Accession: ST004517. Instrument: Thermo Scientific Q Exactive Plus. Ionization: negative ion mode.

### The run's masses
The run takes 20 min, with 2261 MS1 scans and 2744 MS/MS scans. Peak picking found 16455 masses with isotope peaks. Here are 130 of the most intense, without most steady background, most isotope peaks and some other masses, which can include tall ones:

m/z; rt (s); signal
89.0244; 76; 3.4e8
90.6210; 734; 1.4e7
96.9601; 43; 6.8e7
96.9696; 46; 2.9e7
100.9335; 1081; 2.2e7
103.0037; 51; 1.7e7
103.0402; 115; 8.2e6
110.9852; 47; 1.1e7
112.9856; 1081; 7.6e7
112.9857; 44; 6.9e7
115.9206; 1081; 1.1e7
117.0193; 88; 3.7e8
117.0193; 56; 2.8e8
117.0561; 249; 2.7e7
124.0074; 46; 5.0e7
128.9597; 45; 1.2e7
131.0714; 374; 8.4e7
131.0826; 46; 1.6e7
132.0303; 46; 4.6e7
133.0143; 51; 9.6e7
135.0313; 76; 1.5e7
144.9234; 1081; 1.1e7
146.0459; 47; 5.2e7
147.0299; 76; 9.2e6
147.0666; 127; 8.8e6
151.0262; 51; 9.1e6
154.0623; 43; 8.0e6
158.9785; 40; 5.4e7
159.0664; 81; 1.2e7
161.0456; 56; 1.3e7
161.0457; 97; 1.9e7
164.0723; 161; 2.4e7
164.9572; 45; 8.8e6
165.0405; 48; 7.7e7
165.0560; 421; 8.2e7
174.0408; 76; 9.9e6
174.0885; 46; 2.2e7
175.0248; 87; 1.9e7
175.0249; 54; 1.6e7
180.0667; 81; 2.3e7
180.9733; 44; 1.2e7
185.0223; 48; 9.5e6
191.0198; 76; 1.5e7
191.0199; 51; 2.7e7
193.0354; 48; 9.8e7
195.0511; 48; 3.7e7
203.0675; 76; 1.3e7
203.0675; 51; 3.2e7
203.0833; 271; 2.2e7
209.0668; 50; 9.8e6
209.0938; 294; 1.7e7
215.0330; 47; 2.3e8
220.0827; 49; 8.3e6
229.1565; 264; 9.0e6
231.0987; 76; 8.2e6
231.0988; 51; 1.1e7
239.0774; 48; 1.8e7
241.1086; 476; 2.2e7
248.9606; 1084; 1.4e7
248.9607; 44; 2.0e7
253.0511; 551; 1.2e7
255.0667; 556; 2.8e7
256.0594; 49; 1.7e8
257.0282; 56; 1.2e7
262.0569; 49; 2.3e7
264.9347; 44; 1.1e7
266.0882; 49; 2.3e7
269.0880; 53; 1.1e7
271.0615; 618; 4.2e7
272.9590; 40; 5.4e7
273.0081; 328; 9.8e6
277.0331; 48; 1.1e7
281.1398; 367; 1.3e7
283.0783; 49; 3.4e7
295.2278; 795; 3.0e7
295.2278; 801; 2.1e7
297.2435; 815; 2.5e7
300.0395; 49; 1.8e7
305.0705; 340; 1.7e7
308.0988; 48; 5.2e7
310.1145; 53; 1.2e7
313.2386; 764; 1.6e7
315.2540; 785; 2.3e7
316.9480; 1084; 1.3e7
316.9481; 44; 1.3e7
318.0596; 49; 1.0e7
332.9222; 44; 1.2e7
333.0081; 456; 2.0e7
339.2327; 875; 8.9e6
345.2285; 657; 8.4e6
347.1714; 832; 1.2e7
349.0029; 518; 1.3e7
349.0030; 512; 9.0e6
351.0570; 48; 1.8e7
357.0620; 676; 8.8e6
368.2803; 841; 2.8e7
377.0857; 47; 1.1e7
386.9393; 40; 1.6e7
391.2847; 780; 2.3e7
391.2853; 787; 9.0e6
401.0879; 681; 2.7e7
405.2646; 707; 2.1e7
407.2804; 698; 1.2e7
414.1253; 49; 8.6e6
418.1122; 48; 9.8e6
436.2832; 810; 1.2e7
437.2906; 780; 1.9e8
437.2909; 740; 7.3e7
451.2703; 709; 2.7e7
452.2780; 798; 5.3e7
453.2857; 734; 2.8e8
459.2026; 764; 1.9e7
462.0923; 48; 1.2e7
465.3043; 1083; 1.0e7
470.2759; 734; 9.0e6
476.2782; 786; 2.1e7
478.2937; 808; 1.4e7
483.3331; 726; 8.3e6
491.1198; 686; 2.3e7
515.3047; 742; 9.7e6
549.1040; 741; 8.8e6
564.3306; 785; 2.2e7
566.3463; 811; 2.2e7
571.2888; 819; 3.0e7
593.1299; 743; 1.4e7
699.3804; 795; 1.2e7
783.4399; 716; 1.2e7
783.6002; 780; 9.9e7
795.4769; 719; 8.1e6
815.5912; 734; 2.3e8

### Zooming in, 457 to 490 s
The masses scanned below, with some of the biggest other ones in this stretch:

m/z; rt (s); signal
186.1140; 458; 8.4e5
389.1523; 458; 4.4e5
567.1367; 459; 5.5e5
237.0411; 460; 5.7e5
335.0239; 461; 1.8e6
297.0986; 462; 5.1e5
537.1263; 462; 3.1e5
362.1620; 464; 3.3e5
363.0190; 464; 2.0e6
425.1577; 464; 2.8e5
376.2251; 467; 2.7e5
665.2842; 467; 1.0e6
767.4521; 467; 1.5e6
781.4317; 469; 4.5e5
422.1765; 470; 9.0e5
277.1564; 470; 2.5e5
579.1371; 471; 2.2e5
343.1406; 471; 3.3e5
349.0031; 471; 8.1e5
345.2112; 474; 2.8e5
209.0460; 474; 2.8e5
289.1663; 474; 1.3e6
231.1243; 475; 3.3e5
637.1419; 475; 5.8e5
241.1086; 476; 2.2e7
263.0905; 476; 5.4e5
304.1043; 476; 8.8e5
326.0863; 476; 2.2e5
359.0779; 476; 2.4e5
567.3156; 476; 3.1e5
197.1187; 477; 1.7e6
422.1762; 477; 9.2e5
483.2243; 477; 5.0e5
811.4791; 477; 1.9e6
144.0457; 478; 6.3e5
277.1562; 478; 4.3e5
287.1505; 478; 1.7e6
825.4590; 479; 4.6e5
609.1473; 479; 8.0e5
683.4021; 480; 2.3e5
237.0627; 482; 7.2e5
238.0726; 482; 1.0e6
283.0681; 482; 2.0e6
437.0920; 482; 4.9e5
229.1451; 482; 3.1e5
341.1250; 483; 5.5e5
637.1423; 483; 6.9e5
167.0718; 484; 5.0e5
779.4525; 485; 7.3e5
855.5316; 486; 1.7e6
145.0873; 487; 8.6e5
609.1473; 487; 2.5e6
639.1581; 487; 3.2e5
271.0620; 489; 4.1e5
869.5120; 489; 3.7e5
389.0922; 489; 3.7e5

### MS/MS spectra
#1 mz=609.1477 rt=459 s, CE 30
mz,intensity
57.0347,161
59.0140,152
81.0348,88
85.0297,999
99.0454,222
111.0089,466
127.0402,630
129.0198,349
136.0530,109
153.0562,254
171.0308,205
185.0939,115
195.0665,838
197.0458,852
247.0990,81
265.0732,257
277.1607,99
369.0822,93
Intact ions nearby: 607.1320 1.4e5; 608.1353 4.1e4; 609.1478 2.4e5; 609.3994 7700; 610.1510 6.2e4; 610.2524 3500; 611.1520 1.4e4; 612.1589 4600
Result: Ion C27H29O16-, likely [M-H]- of C27H30O16; structure open. (p = 0.98) Likely class: Tannins.

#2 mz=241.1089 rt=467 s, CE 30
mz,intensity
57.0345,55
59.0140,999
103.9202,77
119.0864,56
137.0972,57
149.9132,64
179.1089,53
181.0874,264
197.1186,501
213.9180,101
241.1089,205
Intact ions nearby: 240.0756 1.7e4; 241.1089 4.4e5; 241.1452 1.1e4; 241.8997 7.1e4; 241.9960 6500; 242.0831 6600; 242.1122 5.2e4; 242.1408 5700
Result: The ion is C12H17O5-. (p = 1.00)

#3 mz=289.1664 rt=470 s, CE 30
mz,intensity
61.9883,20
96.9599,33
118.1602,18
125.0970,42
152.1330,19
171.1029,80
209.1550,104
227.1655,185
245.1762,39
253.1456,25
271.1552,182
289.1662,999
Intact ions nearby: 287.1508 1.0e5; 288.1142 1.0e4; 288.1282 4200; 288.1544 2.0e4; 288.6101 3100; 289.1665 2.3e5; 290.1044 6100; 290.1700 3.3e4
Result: The ion is C14H25O6-. (p = 1.00)

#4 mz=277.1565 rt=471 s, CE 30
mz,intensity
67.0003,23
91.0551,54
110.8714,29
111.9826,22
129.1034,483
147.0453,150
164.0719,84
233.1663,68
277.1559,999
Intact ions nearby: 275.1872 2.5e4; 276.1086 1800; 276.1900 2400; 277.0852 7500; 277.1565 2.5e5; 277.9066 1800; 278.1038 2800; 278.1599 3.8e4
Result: The ion is C15H21N2O3-. (p = 1.00) Likely class: Carboxylic acids and derivatives.

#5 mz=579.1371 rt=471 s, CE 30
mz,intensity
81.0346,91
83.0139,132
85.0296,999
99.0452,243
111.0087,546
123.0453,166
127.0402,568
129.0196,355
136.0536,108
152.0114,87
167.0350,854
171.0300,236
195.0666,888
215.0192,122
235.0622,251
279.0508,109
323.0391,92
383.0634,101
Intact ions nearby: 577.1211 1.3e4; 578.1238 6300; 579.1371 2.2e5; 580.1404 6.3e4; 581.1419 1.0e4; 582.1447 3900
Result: Ion C26H27O15-, likely [M-H]- of C26H28O15; structure open. (p = 0.99)

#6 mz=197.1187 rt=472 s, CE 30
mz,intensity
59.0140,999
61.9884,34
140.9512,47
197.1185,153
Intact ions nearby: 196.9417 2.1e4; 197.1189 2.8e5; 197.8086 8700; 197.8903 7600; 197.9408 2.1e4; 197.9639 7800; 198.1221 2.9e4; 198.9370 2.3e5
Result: Comes out with scan 2, whose fragments include this mass, so it may be a piece broken off in the ion source. Without that clue: Ion C11H17O3-, likely [M-H]- of C11H18O3; structure open. (p = 0.94).
Structure candidates for C11H18O3 [M-H]-, most likely first: 2-(2-butyl-3-oxocyclopentyl)acetic acid, CCCCC1C(=O)CCC1CC(=O)O 8%; CC1(C)C2CCC(O)(CC(=O)O)C1C2 4%; something else 88%

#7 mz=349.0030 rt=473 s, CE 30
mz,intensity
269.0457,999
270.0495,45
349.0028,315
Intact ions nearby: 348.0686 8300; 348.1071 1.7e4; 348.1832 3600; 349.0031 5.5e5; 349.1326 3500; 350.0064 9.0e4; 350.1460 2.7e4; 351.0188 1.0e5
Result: Ion C15H9O8S-, likely [M-H]- of C15H10O8S; structure open. (p = 0.96)

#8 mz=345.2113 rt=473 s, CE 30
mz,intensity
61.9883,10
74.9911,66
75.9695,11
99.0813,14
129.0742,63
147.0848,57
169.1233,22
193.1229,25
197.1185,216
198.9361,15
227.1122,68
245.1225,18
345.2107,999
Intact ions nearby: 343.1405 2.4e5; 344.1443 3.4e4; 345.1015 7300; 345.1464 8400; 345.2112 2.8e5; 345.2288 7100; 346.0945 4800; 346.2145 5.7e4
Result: The ion is C18H33O4S-. (p = 1.00) Likely class: Fatty Acyls.

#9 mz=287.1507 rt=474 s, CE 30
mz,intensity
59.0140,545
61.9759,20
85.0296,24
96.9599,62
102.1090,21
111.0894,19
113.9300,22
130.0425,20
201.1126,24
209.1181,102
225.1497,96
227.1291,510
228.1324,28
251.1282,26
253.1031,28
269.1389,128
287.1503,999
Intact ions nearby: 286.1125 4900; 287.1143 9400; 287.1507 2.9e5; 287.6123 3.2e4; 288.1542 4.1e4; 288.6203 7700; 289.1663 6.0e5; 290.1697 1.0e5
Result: The ion is C14H23O6-. (p = 1.00)

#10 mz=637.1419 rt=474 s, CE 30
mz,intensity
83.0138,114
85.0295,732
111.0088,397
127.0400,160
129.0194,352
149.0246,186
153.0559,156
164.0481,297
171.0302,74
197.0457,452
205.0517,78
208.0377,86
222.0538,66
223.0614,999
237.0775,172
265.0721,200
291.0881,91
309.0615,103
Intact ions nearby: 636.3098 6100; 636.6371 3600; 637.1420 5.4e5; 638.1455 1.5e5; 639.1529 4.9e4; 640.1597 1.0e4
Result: Ion C28H29O17-, likely [M-H]- of C28H30O17; structure open. (p = 0.98)

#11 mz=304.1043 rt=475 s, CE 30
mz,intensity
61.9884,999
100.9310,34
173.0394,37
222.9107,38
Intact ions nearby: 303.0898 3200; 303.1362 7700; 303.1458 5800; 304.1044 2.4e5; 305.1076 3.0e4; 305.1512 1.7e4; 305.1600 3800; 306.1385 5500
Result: Comes out with scan 2, and the two masses fit one molecule, C12H18O5, as [M-H]- there and [M+NO3]- here. So this ion is probably C12H18NO8-.

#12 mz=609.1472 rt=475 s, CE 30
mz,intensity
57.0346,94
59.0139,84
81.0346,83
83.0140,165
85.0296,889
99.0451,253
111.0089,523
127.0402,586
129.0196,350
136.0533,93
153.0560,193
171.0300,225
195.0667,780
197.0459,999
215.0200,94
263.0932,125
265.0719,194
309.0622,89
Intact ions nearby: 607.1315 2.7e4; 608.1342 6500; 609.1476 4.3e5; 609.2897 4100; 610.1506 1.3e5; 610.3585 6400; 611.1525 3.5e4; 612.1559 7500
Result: Ion C27H29O16-, likely [M-H]- of C27H30O16; structure open. (p = 0.99) Likely class: Tannins.

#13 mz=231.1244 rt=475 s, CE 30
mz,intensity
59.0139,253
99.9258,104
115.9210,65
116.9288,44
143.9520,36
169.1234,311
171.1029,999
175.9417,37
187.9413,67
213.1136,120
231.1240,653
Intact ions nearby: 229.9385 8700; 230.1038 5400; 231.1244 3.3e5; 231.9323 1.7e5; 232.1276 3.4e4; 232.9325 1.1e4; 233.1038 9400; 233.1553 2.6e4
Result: The ion is C11H19O5-. (p = 1.00) Likely class: Hydroxy acids and derivatives.

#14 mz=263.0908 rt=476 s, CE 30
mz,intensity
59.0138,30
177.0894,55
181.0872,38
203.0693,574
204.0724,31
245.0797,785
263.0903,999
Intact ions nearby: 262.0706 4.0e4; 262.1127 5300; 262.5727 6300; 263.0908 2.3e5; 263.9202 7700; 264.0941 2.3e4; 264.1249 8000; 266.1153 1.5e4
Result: Elutes with scan 2, and the two masses fit one molecule, C12H18O5, as [M-H]- there and [M+Na-2H]- here. That would make the ion C12H16NaO5-.

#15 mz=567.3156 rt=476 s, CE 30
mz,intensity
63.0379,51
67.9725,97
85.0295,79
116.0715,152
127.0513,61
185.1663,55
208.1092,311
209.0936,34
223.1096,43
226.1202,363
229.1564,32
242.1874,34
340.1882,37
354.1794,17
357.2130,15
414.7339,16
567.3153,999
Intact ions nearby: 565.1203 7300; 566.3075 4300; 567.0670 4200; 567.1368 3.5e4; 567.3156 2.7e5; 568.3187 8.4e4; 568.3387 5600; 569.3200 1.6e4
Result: Ion C26H43N6O8-, likely [M-H]- of C26H44N6O8; structure open. (p = 0.96) Likely class: Polypeptides.

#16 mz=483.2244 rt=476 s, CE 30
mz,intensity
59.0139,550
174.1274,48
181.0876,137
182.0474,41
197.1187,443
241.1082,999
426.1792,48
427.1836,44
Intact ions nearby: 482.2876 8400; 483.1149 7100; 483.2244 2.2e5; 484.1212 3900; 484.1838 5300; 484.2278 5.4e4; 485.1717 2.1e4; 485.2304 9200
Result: Elutes with scan 14, and the two masses fit one molecule, C12H18O5, as [M+Na-2H]- there and [2M-H]- here. The ion is then C24H35O10-.

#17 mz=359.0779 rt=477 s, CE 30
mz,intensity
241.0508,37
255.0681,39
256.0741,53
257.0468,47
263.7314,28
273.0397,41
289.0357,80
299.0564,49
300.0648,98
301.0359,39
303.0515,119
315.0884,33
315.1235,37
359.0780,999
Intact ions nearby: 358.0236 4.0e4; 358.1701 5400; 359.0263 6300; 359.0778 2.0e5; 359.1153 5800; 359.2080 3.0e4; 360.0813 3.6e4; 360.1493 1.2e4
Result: The ion is C18H15O8-. (p = 0.99)

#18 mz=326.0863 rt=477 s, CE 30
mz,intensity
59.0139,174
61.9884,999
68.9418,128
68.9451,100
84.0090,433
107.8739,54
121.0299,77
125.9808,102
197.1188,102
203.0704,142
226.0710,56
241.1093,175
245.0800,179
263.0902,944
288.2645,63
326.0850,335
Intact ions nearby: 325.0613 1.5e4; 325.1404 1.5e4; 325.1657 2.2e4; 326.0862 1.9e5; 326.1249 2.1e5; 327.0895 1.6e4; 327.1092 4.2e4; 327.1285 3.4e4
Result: Ion formula probably C12H17NNaO8-. This ion alone may not settle the call. (p = 0.70) The spectrum may be mixed.

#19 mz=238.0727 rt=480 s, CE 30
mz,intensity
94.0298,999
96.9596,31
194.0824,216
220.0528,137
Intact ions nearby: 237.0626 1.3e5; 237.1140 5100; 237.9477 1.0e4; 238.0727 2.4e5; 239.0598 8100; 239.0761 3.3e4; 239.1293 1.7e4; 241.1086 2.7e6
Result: Ion C11H12NO5-, likely [M-H]- of C11H13NO5; structure open. (p = 0.99)

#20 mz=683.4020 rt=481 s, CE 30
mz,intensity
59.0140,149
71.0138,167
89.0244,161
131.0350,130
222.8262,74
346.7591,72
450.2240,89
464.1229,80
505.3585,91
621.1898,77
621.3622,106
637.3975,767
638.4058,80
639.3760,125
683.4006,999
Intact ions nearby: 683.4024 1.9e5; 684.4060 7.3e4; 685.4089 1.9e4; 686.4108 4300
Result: The ion is C36H59O12-. (p = 0.99)

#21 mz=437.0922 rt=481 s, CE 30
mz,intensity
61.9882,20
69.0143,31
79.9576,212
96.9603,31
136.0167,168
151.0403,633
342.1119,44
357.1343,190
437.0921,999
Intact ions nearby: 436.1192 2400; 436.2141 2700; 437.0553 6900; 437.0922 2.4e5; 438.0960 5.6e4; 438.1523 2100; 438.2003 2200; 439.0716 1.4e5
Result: Losses from the precursor: SO3 to 357.1343. [M-H]- of C20H22O9S; a weak lead is COc1cc(C2OCC3C(c4ccc(OS(=O)(=O)O)c(OC)c4)OCC23)ccc1O or something close to it. (p = 0.52). Likely class: Furanoid lignans.
Structure candidates for C20H22O9S [M-H]-, most likely first: COc1cc(C2OCC3C(c4ccc(OS(=O)(=O)O)c(OC)c4)OCC23)ccc1O 39%; something else 61%

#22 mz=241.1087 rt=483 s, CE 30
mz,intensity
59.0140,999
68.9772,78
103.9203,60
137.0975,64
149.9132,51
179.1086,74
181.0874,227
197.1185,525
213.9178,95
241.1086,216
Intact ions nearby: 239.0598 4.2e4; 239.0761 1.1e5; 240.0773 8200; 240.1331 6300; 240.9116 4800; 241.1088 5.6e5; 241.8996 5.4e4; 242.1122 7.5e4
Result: Appears at about the same time as scan 14, and the two masses fit one molecule, C12H18O5, as [M+Na-2H]- there and [M-H]- here. The ion is then C12H17O5-.

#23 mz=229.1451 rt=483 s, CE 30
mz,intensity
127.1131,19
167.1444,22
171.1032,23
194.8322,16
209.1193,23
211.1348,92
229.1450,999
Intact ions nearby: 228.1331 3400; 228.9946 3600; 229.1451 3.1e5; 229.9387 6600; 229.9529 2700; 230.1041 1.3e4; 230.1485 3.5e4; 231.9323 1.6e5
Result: Ion C12H21O4-, likely [M-H]- of C12H22O4; structure open. (p = 0.98)

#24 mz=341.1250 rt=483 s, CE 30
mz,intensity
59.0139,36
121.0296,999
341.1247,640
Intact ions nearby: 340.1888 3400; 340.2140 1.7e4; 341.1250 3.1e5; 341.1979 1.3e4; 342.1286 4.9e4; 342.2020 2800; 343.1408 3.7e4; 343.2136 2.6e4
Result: Ion C16H21O8-, likely [M-H]- of C16H22O8; structure open. (p = 0.99). Likely class: Benzene and substituted derivatives.
Structure candidates for C16H22O8 [M-H]-, most likely first: O=C(O)c1ccc(C(=O)OCCOCCOCCOCCO)cc1 (in silico) 15%; bis[2-(2-hydroxyethoxy)ethyl] benzene-1,4-dicarboxylate, O=C(OCCOCCO)c1ccc(C(=O)OCCOCCO)cc1 5%; O=C(O)c1cccc(C(=O)OCCOCCOCCOCCO)c1 (in silico) 3%; something else 77%

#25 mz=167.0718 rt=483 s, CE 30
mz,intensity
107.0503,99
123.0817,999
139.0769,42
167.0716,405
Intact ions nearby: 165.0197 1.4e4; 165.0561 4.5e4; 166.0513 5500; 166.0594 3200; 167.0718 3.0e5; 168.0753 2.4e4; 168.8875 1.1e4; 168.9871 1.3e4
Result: Ion C9H11O3-, likely [M-H]- of C9H12O3; structure open. (p = 0.99)

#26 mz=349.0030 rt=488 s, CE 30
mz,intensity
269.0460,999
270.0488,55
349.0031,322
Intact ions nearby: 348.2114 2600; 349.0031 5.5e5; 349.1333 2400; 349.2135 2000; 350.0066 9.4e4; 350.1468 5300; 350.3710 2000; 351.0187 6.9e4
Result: Losses from the precursor: SO3 to 269.0460. Ion C15H9O8S-, likely [M-H]- of C15H10O8S; structure open. (p = 0.96)

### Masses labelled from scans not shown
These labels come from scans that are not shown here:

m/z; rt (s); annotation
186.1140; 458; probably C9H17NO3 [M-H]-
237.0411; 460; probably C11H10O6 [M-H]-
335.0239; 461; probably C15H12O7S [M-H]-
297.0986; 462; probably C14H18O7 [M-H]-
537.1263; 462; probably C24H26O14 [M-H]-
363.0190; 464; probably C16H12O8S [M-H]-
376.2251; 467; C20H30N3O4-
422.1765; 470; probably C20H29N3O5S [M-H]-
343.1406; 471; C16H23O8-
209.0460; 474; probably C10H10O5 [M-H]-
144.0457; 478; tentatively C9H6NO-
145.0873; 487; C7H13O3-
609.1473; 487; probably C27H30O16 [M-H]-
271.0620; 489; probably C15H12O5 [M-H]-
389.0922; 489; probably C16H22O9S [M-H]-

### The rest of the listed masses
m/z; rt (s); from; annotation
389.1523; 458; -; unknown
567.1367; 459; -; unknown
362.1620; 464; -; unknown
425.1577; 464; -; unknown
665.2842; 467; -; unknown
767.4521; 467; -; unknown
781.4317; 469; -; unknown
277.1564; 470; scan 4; C15H21N2O3-
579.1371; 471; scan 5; probably C26H28O15 [M-H]-
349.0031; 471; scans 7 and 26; probably C15H10O8S [M-H]-
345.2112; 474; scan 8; C18H33O4S-
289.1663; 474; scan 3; C14H25O6-
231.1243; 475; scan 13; C11H19O5-
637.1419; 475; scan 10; probably C28H30O17 [M-H]-
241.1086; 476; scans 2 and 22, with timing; probably [M-H]- of the molecule that gives 263.0905 (C12H18O5)
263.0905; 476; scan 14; probably C12H18O5 [M+Na-2H]-
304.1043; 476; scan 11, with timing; probably [M+NO3]- of the molecule that gives 263.0905 (C12H18O5)
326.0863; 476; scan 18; tentatively C12H17NNaO8- (the spectrum may be mixed)
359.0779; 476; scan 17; C18H15O8-
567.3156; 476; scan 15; probably C26H44N6O8 [M-H]-
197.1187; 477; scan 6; probably C11H18O3 [M-H]-
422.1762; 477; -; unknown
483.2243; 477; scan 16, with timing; probably [2M-H]- of the molecule that gives 263.0905 (C12H18O5)
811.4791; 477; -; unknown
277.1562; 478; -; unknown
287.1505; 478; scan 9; C14H23O6-
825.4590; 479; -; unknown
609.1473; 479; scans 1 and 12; probably C27H30O16 [M-H]-
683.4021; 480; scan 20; C36H59O12-
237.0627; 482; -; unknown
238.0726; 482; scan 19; probably C11H13NO5 [M-H]-
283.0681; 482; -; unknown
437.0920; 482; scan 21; tentatively COc1cc(C2OCC3C(c4ccc(OS(=O)(=O)O)c(OC)c4)OCC23)ccc1O or an isomer, C20H22O9S [M-H]-
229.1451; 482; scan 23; probably C12H22O4 [M-H]-
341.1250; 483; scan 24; probably C16H22O8 [M-H]-
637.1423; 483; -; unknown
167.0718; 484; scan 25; probably C9H12O3 [M-H]-
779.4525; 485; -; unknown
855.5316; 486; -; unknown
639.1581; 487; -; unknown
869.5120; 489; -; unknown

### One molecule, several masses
- At 476 s, 4 masses probably come from one molecule, C12H18O5: 263.0905 [M+Na-2H]-, 241.1086 [M-H]-, 304.1043 [M+NO3]- and 483.2243 [2M-H]-.